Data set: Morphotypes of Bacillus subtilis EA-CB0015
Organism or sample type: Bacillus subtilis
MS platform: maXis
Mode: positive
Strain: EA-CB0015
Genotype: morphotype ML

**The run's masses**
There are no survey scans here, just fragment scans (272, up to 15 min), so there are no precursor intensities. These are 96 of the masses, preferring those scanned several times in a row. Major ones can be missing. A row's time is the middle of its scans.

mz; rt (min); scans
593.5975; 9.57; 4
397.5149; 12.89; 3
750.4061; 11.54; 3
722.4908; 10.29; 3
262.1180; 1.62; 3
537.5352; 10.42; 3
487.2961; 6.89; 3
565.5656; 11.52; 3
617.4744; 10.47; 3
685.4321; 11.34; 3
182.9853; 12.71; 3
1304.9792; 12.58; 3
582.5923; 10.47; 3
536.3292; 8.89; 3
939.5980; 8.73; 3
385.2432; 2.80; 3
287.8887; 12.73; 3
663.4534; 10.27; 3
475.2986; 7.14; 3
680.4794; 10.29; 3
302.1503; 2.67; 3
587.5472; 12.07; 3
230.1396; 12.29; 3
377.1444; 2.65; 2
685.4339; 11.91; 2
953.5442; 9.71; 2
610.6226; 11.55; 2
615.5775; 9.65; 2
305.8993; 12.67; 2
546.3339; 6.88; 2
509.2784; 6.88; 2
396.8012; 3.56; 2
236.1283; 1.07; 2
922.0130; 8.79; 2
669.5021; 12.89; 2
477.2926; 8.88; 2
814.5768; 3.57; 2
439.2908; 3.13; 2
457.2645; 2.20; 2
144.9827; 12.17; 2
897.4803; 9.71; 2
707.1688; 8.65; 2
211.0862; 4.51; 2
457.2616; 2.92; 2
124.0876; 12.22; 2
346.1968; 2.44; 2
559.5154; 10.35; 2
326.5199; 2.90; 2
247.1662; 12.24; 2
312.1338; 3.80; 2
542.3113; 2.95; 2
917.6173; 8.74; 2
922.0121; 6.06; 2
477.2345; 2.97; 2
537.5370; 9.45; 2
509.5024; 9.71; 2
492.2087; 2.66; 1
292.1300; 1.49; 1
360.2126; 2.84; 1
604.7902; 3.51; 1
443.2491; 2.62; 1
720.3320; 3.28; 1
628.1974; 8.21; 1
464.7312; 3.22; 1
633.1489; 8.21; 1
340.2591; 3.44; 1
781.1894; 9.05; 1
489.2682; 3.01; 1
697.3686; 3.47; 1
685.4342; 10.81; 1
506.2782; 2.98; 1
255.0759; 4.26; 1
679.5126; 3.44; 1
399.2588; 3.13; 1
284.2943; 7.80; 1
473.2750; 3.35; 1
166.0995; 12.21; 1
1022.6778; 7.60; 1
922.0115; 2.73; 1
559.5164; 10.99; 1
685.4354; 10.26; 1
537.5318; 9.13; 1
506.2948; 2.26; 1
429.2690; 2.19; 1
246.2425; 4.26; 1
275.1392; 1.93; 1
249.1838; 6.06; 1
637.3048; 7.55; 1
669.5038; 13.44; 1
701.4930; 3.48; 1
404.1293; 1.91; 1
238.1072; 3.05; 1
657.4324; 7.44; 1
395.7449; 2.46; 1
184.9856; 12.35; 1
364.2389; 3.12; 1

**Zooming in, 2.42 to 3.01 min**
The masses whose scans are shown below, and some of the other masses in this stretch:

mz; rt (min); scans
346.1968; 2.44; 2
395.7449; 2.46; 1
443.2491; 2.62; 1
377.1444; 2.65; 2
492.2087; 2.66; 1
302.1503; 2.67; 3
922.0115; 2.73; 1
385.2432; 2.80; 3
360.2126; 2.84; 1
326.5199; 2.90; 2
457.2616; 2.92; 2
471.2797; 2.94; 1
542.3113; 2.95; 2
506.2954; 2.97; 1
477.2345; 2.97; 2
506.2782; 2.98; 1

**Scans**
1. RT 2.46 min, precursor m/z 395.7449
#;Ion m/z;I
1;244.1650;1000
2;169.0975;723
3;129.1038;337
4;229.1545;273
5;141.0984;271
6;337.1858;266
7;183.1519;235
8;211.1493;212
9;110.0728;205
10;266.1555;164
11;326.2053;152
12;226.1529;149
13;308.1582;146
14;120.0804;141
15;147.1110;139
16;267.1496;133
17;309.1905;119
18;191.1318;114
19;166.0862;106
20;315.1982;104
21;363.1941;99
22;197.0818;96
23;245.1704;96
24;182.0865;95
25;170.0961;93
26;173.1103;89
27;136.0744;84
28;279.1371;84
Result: Fragments with one fitting formula: 129.1038 C6H13N2O+.

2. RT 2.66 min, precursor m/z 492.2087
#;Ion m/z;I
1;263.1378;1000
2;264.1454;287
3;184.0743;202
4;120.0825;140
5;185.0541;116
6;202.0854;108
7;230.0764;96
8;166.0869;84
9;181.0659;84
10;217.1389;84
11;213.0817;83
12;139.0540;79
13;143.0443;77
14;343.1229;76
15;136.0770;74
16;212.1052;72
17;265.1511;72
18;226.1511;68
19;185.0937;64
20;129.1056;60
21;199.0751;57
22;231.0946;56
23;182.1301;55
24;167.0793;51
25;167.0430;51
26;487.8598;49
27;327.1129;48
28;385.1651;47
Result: Ion formula probably C22H30N5O8+.

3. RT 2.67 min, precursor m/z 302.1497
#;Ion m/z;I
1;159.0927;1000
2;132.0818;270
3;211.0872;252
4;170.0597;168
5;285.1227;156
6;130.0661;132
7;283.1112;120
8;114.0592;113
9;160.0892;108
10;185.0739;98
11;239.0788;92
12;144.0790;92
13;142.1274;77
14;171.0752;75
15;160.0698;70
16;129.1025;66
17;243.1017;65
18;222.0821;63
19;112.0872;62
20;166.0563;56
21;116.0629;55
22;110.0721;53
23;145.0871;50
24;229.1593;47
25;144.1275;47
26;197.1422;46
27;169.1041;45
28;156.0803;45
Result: Peaks explained: 285.1227 C16H17N2O3+, 211.0872 C13H11N2O+, 170.0597 C11H8NO+, 159.0927 C10H11N2+, 132.0818 C9H10N+, 130.0661 C9H8N+. Tentatively trp-pro, NC(Cc1c[nH]c2ccccc12)C(=O)N1CCCC1C(=O)O or a related isomer (C16H19N3O3, [M+H]+). Likely class: Carboxylic acids and derivatives.
Structure candidates for C16H19N3O3 [M+H]+, most likely first:
- trp-pro, NC(Cc1c[nH]c2ccccc12)C(=O)N1CCCC1C(=O)O 45%
- NC(Cc1cc2ccccc2[nH]1)C(=O)N1CCCC1C(=O)O 3%
- other 52%

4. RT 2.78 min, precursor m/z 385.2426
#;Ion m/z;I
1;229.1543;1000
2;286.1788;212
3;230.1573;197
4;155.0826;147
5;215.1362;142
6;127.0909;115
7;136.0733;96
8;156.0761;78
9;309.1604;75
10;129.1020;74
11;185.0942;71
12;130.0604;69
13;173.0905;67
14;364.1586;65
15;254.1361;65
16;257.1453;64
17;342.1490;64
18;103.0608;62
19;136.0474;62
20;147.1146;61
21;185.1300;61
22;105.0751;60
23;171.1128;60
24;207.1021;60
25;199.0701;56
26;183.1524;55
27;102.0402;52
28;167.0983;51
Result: Ion C18H33N4O5+, likely [M+H]+ of C18H32N4O5; structure open. Likely class: Polypeptides. This scan alone may not settle the call.
Structure candidates for C18H32N4O5 [M+H]+, most likely first:
- CCC(C)C(NC(=O)C1CCCN1C(=O)CNC(=O)C(N)C(C)C)C(=O)O (in silico) 8%
- CC(C)CC(NC(=O)C1CCCN1C(=O)CNC(=O)C(N)C(C)C)C(=O)O (in silico) 4%
- other 88%

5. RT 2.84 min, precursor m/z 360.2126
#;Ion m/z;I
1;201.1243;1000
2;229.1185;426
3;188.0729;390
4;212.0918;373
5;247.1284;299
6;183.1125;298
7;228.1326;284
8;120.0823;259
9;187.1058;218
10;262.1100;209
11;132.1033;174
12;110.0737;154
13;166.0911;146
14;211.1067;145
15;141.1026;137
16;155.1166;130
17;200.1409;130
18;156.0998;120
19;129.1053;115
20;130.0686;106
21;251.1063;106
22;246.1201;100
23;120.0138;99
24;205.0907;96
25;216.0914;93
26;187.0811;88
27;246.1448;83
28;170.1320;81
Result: Ion formula probably C16H30N3O6+.
Structure candidates for C16H29N3O6 [M+H]+, most likely first:
- Asp-Ile-Ile, CCC(C)C(NC(=O)C(NC(=O)C(N)CC(=O)O)C(C)CC)C(=O)O 22%
- Asp-Ile-Leu, CCC(C)C(NC(=O)C(N)CC(=O)O)C(=O)NC(CC(C)C)C(=O)O 5%
- Leu-Asp-Ile, CCC(C)C(NC(=O)C(CC(=O)O)NC(=O)C(N)CC(C)C)C(=O)O 4%
- Leu-Asp-Leu, CC(C)CC(N)C(=O)NC(CC(=O)O)C(=O)NC(CC(C)C)C(=O)O 3%
- other 66%

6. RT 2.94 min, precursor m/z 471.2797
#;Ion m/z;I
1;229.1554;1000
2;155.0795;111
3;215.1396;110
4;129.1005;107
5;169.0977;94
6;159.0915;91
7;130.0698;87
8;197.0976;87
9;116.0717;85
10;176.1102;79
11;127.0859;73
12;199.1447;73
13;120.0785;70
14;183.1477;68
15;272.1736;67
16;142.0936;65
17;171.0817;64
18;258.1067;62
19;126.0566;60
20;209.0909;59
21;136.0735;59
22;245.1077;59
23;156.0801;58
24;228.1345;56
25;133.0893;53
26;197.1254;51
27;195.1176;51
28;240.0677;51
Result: Ion formula probably C22H39N4O7+.

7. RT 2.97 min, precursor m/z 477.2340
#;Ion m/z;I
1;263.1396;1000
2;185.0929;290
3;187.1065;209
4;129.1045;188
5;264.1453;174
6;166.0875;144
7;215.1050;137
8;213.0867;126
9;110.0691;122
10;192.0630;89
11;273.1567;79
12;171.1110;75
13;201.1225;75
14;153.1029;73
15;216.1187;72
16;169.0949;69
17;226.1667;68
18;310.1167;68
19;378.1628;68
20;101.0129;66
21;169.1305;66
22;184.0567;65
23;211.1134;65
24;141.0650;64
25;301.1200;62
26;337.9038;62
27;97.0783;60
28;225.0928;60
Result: Ion formula probably C23H33N4O7+.

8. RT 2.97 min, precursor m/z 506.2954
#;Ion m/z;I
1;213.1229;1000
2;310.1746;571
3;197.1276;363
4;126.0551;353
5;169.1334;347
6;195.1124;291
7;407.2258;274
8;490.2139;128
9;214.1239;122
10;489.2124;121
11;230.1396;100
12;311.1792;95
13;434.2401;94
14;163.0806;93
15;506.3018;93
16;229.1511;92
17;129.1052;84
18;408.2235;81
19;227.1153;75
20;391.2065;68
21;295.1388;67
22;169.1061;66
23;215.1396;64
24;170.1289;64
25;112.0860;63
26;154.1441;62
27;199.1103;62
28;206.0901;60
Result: Ion C25H40N5O6+, likely [M+H]+ of C25H39N5O6; structure open. Likely class: Polypeptides. This scan alone may not settle the call.
Structure candidates for C25H39N5O6 [M+H]+, most likely first:
- CC(C)C(N)C(=O)N1CCCC1C(=O)N1CCCC1C(=O)N1CCCC1C(=O)N1CCCC1C(=O)O (in silico) 18%
- other 82%

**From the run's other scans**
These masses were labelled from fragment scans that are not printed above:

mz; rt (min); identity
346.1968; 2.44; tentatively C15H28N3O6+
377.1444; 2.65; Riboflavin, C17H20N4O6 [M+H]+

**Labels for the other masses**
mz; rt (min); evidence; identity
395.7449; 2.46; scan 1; unlabelled
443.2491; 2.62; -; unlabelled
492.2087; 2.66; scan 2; tentatively C22H30N5O8+
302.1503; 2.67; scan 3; tentatively trp-pro or an isomer, C16H19N3O3 [M+H]+
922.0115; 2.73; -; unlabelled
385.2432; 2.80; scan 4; probably C18H32N4O5 [M+H]+
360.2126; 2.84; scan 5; tentatively C16H30N3O6+
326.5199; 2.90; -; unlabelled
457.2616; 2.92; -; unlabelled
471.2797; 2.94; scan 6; tentatively C22H39N4O7+
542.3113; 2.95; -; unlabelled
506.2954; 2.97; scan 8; probably C25H39N5O6 [M+H]+
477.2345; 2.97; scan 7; tentatively C23H33N4O7+
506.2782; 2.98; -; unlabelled